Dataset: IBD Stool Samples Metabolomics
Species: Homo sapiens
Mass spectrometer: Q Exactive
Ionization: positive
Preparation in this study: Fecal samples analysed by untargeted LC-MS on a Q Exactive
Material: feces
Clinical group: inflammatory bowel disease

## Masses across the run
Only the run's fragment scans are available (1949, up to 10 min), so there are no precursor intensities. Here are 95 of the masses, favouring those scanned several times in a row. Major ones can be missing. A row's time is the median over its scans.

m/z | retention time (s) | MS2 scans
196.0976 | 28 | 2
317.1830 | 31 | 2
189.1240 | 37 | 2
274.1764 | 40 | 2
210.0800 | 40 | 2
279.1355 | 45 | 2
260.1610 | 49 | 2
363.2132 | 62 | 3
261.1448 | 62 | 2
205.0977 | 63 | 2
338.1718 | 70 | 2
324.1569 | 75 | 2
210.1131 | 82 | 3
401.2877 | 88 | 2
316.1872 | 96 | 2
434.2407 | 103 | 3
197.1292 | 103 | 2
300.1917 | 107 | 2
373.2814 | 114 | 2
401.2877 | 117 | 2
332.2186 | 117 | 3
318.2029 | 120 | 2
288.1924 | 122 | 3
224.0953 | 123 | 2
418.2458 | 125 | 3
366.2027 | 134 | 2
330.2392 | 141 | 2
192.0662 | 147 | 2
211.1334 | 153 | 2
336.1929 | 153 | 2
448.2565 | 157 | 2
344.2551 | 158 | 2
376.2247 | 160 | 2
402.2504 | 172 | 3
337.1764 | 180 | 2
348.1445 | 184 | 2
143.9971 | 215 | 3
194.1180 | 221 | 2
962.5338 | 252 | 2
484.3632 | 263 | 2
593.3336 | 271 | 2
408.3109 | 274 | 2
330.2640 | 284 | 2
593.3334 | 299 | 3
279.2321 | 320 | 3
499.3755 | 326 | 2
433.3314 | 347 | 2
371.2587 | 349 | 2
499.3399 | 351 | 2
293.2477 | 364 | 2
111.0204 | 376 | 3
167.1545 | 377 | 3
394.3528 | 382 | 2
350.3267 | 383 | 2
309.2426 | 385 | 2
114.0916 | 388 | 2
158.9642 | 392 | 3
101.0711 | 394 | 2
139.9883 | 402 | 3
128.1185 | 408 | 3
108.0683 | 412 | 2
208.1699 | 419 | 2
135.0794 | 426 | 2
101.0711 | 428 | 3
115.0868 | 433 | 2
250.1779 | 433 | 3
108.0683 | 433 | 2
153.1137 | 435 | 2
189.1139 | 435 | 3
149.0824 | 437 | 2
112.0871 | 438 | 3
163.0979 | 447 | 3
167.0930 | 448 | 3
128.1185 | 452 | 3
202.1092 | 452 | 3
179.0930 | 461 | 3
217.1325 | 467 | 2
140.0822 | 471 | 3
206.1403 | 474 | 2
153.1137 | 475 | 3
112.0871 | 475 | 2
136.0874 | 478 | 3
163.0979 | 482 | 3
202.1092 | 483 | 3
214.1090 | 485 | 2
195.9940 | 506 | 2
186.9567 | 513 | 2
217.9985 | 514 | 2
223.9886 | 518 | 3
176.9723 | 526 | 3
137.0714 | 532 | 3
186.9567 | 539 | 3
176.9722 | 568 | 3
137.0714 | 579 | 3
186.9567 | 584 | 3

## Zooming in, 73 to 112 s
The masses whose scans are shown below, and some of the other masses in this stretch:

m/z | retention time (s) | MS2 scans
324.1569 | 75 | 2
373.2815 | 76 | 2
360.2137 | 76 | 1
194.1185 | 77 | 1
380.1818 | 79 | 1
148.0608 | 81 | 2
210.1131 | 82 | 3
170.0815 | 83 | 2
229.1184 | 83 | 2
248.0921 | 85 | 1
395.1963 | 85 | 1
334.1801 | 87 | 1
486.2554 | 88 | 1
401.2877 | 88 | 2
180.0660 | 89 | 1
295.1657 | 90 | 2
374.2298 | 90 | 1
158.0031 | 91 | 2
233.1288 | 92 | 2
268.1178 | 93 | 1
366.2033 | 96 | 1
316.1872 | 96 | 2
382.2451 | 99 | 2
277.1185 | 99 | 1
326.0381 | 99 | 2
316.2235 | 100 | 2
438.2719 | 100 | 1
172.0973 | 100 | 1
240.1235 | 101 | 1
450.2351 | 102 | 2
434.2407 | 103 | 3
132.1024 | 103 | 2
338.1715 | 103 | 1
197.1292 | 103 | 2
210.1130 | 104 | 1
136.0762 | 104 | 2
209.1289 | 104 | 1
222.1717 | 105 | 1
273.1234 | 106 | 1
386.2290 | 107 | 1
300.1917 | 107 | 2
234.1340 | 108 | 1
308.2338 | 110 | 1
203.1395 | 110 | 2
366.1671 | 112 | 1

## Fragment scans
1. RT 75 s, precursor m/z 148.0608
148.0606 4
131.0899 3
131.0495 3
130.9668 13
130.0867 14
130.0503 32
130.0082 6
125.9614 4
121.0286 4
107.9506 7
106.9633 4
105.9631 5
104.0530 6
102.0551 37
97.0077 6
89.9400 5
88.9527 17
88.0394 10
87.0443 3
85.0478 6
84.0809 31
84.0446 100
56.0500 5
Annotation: Best structure, with high confidence: glutamic acid, NC(CCC(=O)O)C(=O)O (C5H9NO4, [M+H]+). Estimated probability 0.95. Likely class: Carboxylic acids and derivatives.
Peak assignments: m/z 148.0606 C5H10NO4+ (precursor); m/z 130.0503 C5H8NO3+ (H2O lost); m/z 102.0551 C4H8NO2+ (CH2O2 lost); m/z 88.0394 C3H6NO2+ (C2H4O2 lost); m/z 84.0446 C4H6NO+ (CH2O2 + H2O lost); m/z 56.0500 C3H6N+ (C2H4O4 lost)
Ranked candidates for C5H9NO4 [M+H]+: glutamic acid, NC(CCC(=O)O)C(=O)O, p=0.95; not listed, p=0.05

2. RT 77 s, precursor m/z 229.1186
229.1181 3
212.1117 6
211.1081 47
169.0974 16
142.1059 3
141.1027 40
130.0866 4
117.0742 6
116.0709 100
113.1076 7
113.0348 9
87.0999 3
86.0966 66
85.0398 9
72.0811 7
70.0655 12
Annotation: The ion is C10H17N2O4+. Estimated probability 1.00.
Peak assignments: m/z 229.1181 C10H17N2O4+ (precursor); m/z 211.1081 C10H15N2O3+ (H2O lost); m/z 169.0974 C8H13N2O2+ (C2H4O2 lost); m/z 141.1027 C7H13N2O+ (C3H4O3 lost); m/z 130.0866 C6H12NO2+ (C4H5NO2 lost); m/z 116.0709 C5H10NO2+; m/z 113.1076 C6H13N2+; m/z 113.0348 C4H5N2O2+; m/z 86.0966 C5H12N+; m/z 85.0398 C3H5N2O+; m/z 72.0811 C4H10N+; m/z 70.0655 C4H8N+

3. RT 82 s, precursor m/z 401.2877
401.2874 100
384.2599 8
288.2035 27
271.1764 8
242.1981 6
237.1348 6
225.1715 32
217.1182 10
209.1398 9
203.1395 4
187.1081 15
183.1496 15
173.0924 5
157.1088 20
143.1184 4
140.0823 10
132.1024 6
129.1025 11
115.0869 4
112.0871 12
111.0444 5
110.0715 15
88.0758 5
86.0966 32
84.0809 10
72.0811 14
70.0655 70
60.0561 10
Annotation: C18H37N6O4+; most likely C18H36N6O4 as [M+H]+. No structure assigned. Estimated probability 0.96. Likely class: Polypeptides.
Peak assignments: m/z 401.2874 C18H37N6O4+ (precursor); m/z 384.2599 C18H34N5O4+ (NH3 lost); m/z 288.2035 C12H26N5O3+; m/z 271.1764 C12H23N4O3+; m/z 242.1981 C11H24N5O+; m/z 225.1715 C11H21N4O+; m/z 217.1182 C9H17N2O4+; m/z 209.1398 C10H17N4O+; m/z 203.1395 C9H19N2O3+; m/z 187.1081 C8H15N2O3+; m/z 183.1496 C10H19N2O+; m/z 173.0924 C7H13N2O3+; m/z 157.1088 C6H13N4O+; m/z 143.1184 C7H15N2O+; m/z 140.0823 C6H10N3O+; m/z 132.1024 C6H14NO2+; m/z 129.1025 C6H13N2O+; m/z 115.0869 C5H11N2O+; m/z 112.0871 C5H10N3+; m/z 111.0444 C6H7O2+; m/z 110.0715 C5H8N3+; m/z 88.0758 C4H10NO+; m/z 86.0966 C5H12N+; m/z 84.0809 C5H10N+; m/z 72.0811 C4H10N+; m/z 70.0655 C4H8N+
Ranked candidates for C18H36N6O4 [M+H]+: Arg-Ile-Ile, CCC(C)C(NC(=O)C(NC(=O)C(N)CCCN=C(N)N)C(C)CC)C(=O)O, p=0.08; Arg-Ile-Leu, CCC(C)C(NC(=O)C(N)CCCN=C(N)N)C(=O)NC(CC(C)C)C(=O)O, p=0.04; Arg-Leu-Ile, CCC(C)C(NC(=O)C(CC(C)C)NC(=O)C(N)CCCN=C(N)N)C(=O)O, p=0.04; not listed, p=0.84

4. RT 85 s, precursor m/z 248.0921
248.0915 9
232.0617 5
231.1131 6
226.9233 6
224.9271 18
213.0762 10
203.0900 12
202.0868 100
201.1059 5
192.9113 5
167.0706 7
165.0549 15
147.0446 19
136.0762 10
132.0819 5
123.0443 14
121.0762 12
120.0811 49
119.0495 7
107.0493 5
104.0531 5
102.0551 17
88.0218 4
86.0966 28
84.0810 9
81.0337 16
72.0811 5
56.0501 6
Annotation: Tentative composition C13H14NO4+. Estimated probability 0.89.
Peak assignments: m/z 248.0915 C13H14NO4+ (precursor); m/z 232.0617 C12H10NO4+ (CH4 lost); m/z 202.0868 C12H12NO2+ (CH2O2 lost); m/z 167.0706 C9H11O3+ (C4H3NO lost); m/z 165.0549 C9H9O3+ (C4H5NO lost); m/z 147.0446 C9H7O2+; m/z 136.0762 C8H10NO+; m/z 132.0819 C9H10N+; m/z 123.0443 C7H7O2+; m/z 120.0811 C8H10N+; m/z 119.0495 C8H7O+; m/z 107.0493 C7H7O+; m/z 102.0551 C4H8NO2+; m/z 84.0810 C5H10N+; m/z 81.0337 C5H5O+; m/z 56.0501 C3H6N+

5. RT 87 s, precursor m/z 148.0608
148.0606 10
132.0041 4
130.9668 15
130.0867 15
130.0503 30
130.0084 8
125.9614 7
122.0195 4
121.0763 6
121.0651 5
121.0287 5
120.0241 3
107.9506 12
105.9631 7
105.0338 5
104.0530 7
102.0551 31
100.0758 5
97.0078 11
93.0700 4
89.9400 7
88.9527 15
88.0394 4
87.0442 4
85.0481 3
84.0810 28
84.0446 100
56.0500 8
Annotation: Best structure, with high confidence: glutamic acid, NC(CCC(=O)O)C(=O)O (C5H9NO4, [M+H]+). Estimated probability 0.93. Likely class: Carboxylic acids and derivatives.
Peak assignments: m/z 148.0606 C5H10NO4+ (precursor); m/z 130.0503 C5H8NO3+ (H2O lost); m/z 102.0551 C4H8NO2+ (CH2O2 lost); m/z 88.0394 C3H6NO2+ (C2H4O2 lost); m/z 84.0446 C4H6NO+ (CH2O2 + H2O lost); m/z 56.0500 C3H6N+ (C2H4O4 lost)
Ranked candidates for C5H9NO4 [M+H]+: glutamic acid, NC(CCC(=O)O)C(=O)O, p=0.93; not listed, p=0.07

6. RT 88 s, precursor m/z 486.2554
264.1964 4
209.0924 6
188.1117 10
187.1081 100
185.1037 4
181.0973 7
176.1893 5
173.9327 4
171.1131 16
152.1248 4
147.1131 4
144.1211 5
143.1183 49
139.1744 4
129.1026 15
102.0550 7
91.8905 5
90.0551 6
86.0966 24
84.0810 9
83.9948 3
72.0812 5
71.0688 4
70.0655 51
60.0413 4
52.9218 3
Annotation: The ion is C21H36N5O8+. Estimated probability 0.99.
Peak assignments: m/z 264.1964 C16H26NO2+; m/z 209.0924 C10H13N2O3+; m/z 187.1081 C8H15N2O3+; m/z 181.0973 C9H13N2O2+; m/z 171.1131 C8H15N2O2+; m/z 147.1131 C6H15N2O2+; m/z 143.1183 C7H15N2O+; m/z 129.1026 C6H13N2O+; m/z 102.0550 C4H8NO2+; m/z 90.0551 C3H8NO2+; m/z 86.0966 C5H12N+; m/z 84.0810 C5H10N+; m/z 72.0812 C4H10N+; m/z 70.0655 C4H8N+

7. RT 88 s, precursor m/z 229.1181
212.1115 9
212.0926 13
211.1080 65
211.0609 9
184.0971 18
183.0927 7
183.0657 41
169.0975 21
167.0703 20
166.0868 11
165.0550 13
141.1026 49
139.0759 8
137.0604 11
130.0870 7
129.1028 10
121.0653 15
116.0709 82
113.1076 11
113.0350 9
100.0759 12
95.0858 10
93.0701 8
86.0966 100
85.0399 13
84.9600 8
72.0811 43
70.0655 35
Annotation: C10H17N2O4+; most likely C10H16N2O4 as [M+H]+. No structure assigned. Estimated probability 0.97. Likely class: Carboxylic acids and derivatives.
Peak assignments: m/z 212.0926 C10H14NO4+ (NH3 lost); m/z 211.1080 C10H15N2O3+ (H2O lost); m/z 184.0971 C9H14NO3+ (CH3NO lost); m/z 183.0657 C9H11O4+ (CH6N2 lost); m/z 169.0975 C8H13N2O2+ (C2H4O2 lost); m/z 167.0703 C9H11O3+ (CH6N2O lost); m/z 166.0868 C9H12NO2+ (CH5NO2 lost); m/z 165.0550 C9H9O3+; m/z 141.1026 C7H13N2O+ (C3H4O3 lost); m/z 139.0759 C8H11O2+ (C2H6N2O2 lost); m/z 137.0604 C8H9O2+ (C2H8N2O2 lost); m/z 130.0870 C6H12NO2+ (C4H5NO2 lost); m/z 129.1028 C6H13N2O+; m/z 121.0653 C8H9O+; m/z 116.0709 C5H10NO2+; m/z 113.1076 C6H13N2+; m/z 113.0350 C4H5N2O2+; m/z 100.0759 C5H10NO+; m/z 95.0858 C7H11+; m/z 93.0701 C7H9+; m/z 86.0966 C5H12N+; m/z 85.0399 C3H5N2O+; m/z 72.0811 C4H10N+; m/z 70.0655 C4H8N+

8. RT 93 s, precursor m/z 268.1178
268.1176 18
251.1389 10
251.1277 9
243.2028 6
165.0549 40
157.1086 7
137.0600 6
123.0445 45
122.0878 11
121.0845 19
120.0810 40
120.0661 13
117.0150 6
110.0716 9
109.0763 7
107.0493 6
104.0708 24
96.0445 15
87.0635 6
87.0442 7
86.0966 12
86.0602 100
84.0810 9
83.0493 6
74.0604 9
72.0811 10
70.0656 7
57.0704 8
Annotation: C13H18NO5+; most likely C13H17NO5 as [M+H]+. No structure assigned. Estimated probability 0.92. Likely class: Carboxylic acids and derivatives.
Peak assignments: m/z 268.1176 C13H18NO5+ (precursor); m/z 165.0549 C9H9O3+; m/z 137.0600 C8H9O2+; m/z 123.0445 C7H7O2+; m/z 120.0810 C8H10N+; m/z 120.0661 C4H10NO3+; m/z 107.0493 C7H7O+; m/z 104.0708 C4H10NO2+; m/z 96.0445 C5H6NO+; m/z 87.0442 C4H7O2+; m/z 86.0966 C5H12N+; m/z 86.0602 C4H8NO+; m/z 84.0810 C5H10N+; m/z 83.0493 C5H7O+; m/z 74.0604 C3H8NO+; m/z 72.0811 C4H10N+; m/z 70.0656 C4H8N+; m/z 57.0704 C4H9+
Ranked candidates for C13H17NO5 [M+H]+: O=C(O)CCCNC(=O)CCc1ccc(O)c(O)c1 (in silico), p=0.22; not listed, p=0.78

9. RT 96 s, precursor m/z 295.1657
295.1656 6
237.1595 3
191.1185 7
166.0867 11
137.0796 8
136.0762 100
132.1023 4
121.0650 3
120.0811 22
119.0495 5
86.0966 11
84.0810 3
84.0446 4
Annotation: [M+H]+ of H-Tyr-Leu-OH (C15H22N2O4); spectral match. CC(C)CC(NC(=O)C(N)Cc1ccc(O)cc1)C(=O)O Stereochemistry is not determined. Class: Organic acids and derivatives / Carboxylic acids and derivatives.
Peak assignments: m/z 295.1656 C15H23N2O4+ (precursor); m/z 166.0867 C9H12NO2+; m/z 136.0762 C8H10NO+; m/z 132.1023 C6H14NO2+; m/z 121.0650 C8H9O+; m/z 120.0811 C8H10N+; m/z 119.0495 C8H7O+; m/z 86.0966 C5H12N+; m/z 84.0810 C5H10N+; m/z 84.0446 C4H6NO+

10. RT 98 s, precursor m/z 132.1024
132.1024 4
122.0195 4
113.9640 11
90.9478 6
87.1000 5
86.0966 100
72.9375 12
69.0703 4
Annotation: C6H14NO2+; most likely C6H13NO2 as [M+H]+. No structure assigned. Estimated probability 0.99. Likely class: Carboxylic acids and derivatives.
Peak assignments: m/z 132.1024 C6H14NO2+ (precursor); m/z 86.0966 C5H12N+ (CH2O2 lost); m/z 69.0703 C5H9+ (CH5NO2 lost)
Ranked candidates for C6H13NO2 [M+H]+: Leucine, CC(C)CC(N)C(=O)O, p=0.29; Isoleucine, CCC(C)C(N)C(=O)O, p=0.12; Norleucine, CCCCC(N)C(=O)O, p=0.05; not listed, p=0.54

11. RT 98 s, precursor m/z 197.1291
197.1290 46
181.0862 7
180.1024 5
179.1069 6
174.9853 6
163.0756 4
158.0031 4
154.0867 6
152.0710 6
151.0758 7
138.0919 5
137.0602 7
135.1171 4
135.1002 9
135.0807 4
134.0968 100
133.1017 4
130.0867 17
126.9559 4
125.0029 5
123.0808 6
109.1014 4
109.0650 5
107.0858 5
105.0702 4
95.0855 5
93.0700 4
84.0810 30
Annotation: C10H17N2O2+; most likely C10H16N2O2 as [M+H]+. No structure assigned. Estimated probability 0.90.
Peak assignments: m/z 197.1290 C10H17N2O2+ (precursor); m/z 180.1024 C10H14NO2+ (NH3 lost); m/z 154.0867 C8H12NO2+ (C2H5N lost); m/z 152.0710 C8H10NO2+ (C2H7N lost); m/z 151.0758 C9H11O2+ (CH6N2 lost); m/z 138.0919 C8H12NO+ (C2H5NO lost); m/z 137.0602 C8H9O2+ (C2H8N2 lost); m/z 135.0807 C9H11O+ (CH6N2O lost); m/z 134.0968 C9H12N+ (CH5NO2 lost); m/z 130.0867 C6H12NO2+ (C4H5N lost); m/z 123.0808 C8H11O+ (C2H6N2O lost); m/z 109.1014 C8H13+ (C2H4N2O2 lost); m/z 109.0650 C7H9O+ (C3H8N2O lost); m/z 107.0858 C8H11+ (C2H6N2O2 lost); m/z 95.0855 C7H11+; m/z 84.0810 C5H10N+
Ranked candidates for C10H16N2O2 [M+H]+: alpha-Amino-1H-pyrrole-1-hexanoic acid, NC(CCCCn1cccc1)C(=O)O, p=0.25; Amyclenomycin, NC1C=CC(CCC(N)C(=O)O)C=C1, p=0.04; not listed, p=0.71

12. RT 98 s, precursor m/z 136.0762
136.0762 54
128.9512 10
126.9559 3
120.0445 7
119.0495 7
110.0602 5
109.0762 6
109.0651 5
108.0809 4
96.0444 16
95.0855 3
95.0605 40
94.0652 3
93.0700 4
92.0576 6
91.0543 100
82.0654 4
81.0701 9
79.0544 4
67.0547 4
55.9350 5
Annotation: The ion is C8H10NO+. Estimated probability 1.00.
Peak assignments: m/z 136.0762 C8H10NO+ (precursor); m/z 120.0445 C7H6NO+ (CH4 lost); m/z 119.0495 C8H7O+ (NH3 lost); m/z 110.0602 C6H8NO+ (C2H2 lost); m/z 109.0651 C7H9O+ (HCN lost); m/z 96.0444 C5H6NO+ (C3H4 lost); m/z 91.0543 C7H7+ (CH3NO lost); m/z 82.0654 C5H8N+ (C3H2O lost); m/z 81.0701 C6H9+ (C2HNO lost); m/z 79.0544 C6H7+ (C2H3NO lost); m/z 67.0547 C5H7+ (C3H3NO lost)

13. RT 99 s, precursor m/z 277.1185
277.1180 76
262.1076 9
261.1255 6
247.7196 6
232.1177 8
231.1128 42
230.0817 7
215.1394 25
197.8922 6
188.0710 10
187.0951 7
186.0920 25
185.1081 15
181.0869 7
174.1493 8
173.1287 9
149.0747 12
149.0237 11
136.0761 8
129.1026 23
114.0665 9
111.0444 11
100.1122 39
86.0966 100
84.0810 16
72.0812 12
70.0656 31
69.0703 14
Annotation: C14H17N2O4+; most likely C14H16N2O4 as [M+H]+. No structure assigned. Estimated probability 0.82.
Peak assignments: m/z 277.1180 C14H17N2O4+ (precursor); m/z 231.1128 C13H15N2O2+ (CH2O2 lost); m/z 230.0817 C13H12NO3+ (CH5NO lost); m/z 188.0710 C11H10NO2+ (C3H7NO2 lost); m/z 186.0920 C12H12NO+ (C2H5NO3 lost); m/z 185.1081 C12H13N2+ (C2H4O4 lost); m/z 181.0869 C10H13O3+ (C4H4N2O lost); m/z 149.0237 C8H5O3+; m/z 136.0761 C8H10NO+; m/z 129.1026 C6H13N2O+; m/z 111.0444 C6H7O2+; m/z 86.0966 C5H12N+; m/z 84.0810 C5H10N+; m/z 72.0812 C4H10N+; m/z 70.0656 C4H8N+; m/z 69.0703 C5H9+

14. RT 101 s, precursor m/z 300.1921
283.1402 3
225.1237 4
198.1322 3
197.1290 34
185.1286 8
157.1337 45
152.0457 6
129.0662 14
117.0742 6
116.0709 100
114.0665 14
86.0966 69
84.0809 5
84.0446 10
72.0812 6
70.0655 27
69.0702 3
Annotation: C14H26N3O4+; most likely C14H25N3O4 as [M+H]+. No structure assigned. Estimated probability 0.94. Likely class: Carboxylic acids and derivatives.
Peak assignments: m/z 197.1290 C10H17N2O2+; m/z 185.1286 C9H17N2O2+; m/z 157.1337 C8H17N2O+; m/z 152.0457 C6H6N3O2+; m/z 129.0662 C5H9N2O2+; m/z 116.0709 C5H10NO2+; m/z 114.0665 C4H8N3O+; m/z 86.0966 C5H12N+; m/z 84.0809 C5H10N+; m/z 84.0446 C4H6NO+; m/z 72.0812 C4H10N+; m/z 70.0655 C4H8N+
Ranked candidates for C14H25N3O4 [M+H]+: Ala-Ile-Pro, CCC(C)C(NC(=O)C(C)N)C(=O)N1CCCC1C(=O)O, p=0.11; Ala-Leu-Pro, CC(C)CC(NC(=O)C(C)N)C(=O)N1CCCC1C(=O)O, p=0.09; not listed, p=0.80

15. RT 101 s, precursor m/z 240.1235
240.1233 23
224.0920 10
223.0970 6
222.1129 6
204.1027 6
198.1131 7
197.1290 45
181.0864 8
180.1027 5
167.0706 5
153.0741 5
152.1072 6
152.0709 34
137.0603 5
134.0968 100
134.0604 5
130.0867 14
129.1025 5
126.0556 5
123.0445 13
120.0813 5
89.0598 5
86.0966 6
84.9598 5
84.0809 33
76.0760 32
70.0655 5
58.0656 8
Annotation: The ion is C12H18NO4+. Estimated probability 0.94.
Peak assignments: m/z 240.1233 C12H18NO4+ (precursor); m/z 224.0920 C11H14NO4+ (CH4 lost); m/z 223.0970 C12H15O4+ (NH3 lost); m/z 222.1129 C12H16NO3+ (H2O lost); m/z 204.1027 C12H14NO2+ (2 H2O lost); m/z 198.1131 C10H16NO3+ (C2H2O lost); m/z 181.0864 C10H13O3+ (C2H5NO lost); m/z 180.1027 C10H14NO2+ (C2H4O2 lost); m/z 167.0706 C9H11O3+ (C3H7NO lost); m/z 152.1072 C9H14NO+ (C3H4O3 lost); m/z 152.0709 C8H10NO2+ (C4H8O2 lost); m/z 137.0603 C8H9O2+; m/z 134.0968 C9H12N+; m/z 134.0604 C8H8NO+; m/z 130.0867 C6H12NO2+; m/z 126.0556 C6H8NO2+; m/z 123.0445 C7H7O2+; m/z 120.0813 C8H10N+; m/z 89.0598 C4H9O2+; m/z 86.0966 C5H12N+; m/z 84.0809 C5H10N+; m/z 76.0760 C3H10NO+; m/z 70.0655 C4H8N+; m/z 58.0656 C3H8N+

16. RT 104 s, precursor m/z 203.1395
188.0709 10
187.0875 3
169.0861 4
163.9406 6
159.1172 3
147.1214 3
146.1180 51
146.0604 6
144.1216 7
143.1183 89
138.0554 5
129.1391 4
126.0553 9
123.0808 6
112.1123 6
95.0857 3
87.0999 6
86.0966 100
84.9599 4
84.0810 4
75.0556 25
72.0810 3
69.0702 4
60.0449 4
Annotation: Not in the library, but it fragments like Gly-Ile (CCC(C)C(NC(=O)CN)C(=O)O) offset by +14.0157 = +CH2. (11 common, 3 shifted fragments) Likely C9H18N2O3, observed as [M+H]+. Treat the relationship as a lead only.
Peak assignments: m/z 146.1180 C7H16NO2+ (C2H3NO lost); m/z 143.1183 C7H15N2O+ (C2H4O2 lost); m/z 86.0966 C5H12N+; m/z 84.0810 C5H10N+; m/z 75.0556 C2H7N2O+; m/z 72.0810 C4H10N+; m/z 69.0702 C5H9+; m/z 60.0449 C2H6NO+

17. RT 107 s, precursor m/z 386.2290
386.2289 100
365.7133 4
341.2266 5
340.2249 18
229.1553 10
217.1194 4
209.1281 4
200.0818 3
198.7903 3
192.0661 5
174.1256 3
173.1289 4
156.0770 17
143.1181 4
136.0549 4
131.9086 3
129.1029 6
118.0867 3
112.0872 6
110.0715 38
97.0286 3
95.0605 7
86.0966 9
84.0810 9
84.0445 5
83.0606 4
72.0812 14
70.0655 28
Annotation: Tentative composition C18H32N3O6+. Estimated probability 0.74.
Peak assignments: m/z 386.2289 C18H32N3O6+ (precursor); m/z 340.2249 C17H30N3O4+ (CH2O2 lost); m/z 229.1553 C11H21N2O3+; m/z 217.1194 C9H17N2O4+; m/z 209.1281 C11H17N2O2+; m/z 200.0818 C11H10N3O+; m/z 192.0661 C10H10NO3+; m/z 173.1289 C8H17N2O2+; m/z 156.0770 C6H10N3O2+; m/z 143.1181 C7H15N2O+; m/z 129.1029 C6H13N2O+; m/z 118.0867 C5H12NO2+; m/z 112.0872 C5H10N3+; m/z 110.0715 C5H8N3+; m/z 97.0286 C5H5O2+; m/z 95.0605 C5H7N2+; m/z 86.0966 C5H12N+; m/z 84.0810 C5H10N+; m/z 84.0445 C4H6NO+; m/z 83.0606 C4H7N2+; m/z 72.0812 C4H10N+; m/z 70.0655 C4H8N+

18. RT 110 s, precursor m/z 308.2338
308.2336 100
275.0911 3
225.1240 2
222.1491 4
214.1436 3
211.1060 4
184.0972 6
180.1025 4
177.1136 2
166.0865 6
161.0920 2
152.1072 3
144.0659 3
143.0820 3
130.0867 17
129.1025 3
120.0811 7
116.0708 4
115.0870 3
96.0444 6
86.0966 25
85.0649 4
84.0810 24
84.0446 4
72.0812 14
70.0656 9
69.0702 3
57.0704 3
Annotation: Low-mass fragments fit 152.1072 C9H14NO+, 143.0820 C6H11N2O2+, 130.0867 C6H12NO2+, 129.1025 C6H13N2O+, 120.0811 C8H10N+, 116.0708 C5H10NO2+, 115.0870 C5H11N2O+, 96.0444 C5H6NO+, 86.0966 C5H12N+, 85.0649 C5H9O+, 84.0810 C5H10N+, 84.0446 C4H6NO+, 72.0812 C4H10N+, 70.0656 C4H8N+, 69.0702 C5H9+, 57.0704 C4H9+. Candidate ion formulas, none certain: C17H30N3O2+, score 0.50.

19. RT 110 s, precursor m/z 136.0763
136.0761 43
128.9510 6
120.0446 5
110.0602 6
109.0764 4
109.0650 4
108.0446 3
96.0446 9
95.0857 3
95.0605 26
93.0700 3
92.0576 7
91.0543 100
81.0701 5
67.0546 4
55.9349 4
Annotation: The ion is C8H10NO+. Estimated probability 1.00.
Peak assignments: m/z 136.0761 C8H10NO+ (precursor); m/z 120.0446 C7H6NO+ (CH4 lost); m/z 110.0602 C6H8NO+ (C2H2 lost); m/z 96.0446 C5H6NO+ (C3H4 lost); m/z 91.0543 C7H7+ (CH3NO lost); m/z 81.0701 C6H9+ (C2HNO lost)

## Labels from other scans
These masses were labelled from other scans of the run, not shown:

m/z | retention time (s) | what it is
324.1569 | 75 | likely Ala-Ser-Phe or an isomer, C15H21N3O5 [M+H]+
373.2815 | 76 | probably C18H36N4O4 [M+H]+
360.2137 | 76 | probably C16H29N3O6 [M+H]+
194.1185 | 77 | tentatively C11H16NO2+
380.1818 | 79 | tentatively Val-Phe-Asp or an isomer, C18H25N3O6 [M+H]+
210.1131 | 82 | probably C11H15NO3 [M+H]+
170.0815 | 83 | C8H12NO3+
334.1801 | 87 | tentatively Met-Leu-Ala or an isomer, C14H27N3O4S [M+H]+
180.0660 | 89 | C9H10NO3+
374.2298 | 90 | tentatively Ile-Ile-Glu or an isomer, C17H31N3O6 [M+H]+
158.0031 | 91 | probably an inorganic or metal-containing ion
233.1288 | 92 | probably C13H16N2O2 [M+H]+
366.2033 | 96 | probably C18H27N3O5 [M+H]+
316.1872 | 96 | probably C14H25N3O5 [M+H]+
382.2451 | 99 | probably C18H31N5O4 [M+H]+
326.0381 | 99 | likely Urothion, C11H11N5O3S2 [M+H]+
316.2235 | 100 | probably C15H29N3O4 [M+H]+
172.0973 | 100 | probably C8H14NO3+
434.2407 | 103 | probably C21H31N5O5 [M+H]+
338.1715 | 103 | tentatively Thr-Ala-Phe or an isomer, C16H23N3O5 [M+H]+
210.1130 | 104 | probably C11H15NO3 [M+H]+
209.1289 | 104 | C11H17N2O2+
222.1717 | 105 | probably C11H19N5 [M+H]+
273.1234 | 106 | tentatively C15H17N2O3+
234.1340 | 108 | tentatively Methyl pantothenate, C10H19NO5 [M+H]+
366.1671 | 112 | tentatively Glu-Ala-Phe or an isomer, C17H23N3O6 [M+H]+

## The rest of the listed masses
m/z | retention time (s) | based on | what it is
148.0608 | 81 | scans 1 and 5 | glutamic acid, C5H9NO4 [M+H]+
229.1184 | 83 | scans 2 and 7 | probably C10H16N2O4 [M+H]+
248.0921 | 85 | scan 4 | tentatively C13H14NO4+
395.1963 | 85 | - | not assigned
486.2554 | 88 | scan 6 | C21H36N5O8+
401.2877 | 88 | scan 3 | probably C18H36N6O4 [M+H]+
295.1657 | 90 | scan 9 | putatively H-Tyr-Leu-OH or an isomer, C15H22N2O4 [M+H]+
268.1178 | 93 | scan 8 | probably C13H17NO5 [M+H]+
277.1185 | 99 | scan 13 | probably C14H16N2O4 [M+H]+
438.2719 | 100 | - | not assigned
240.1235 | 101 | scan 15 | C12H18NO4+
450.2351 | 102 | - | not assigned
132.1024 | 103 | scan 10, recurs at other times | probably C6H13NO2 [M+H]+ (perhaps background, or a peak's tail)
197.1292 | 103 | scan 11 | probably C10H16N2O2 [M+H]+
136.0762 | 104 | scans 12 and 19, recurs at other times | C8H10NO+ (perhaps background, or a peak's tail)
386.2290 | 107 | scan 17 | tentatively C18H32N3O6+
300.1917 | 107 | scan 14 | probably C14H25N3O4 [M+H]+
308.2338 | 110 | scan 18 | not assigned
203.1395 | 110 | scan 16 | probably C9H18N2O3 [M+H]+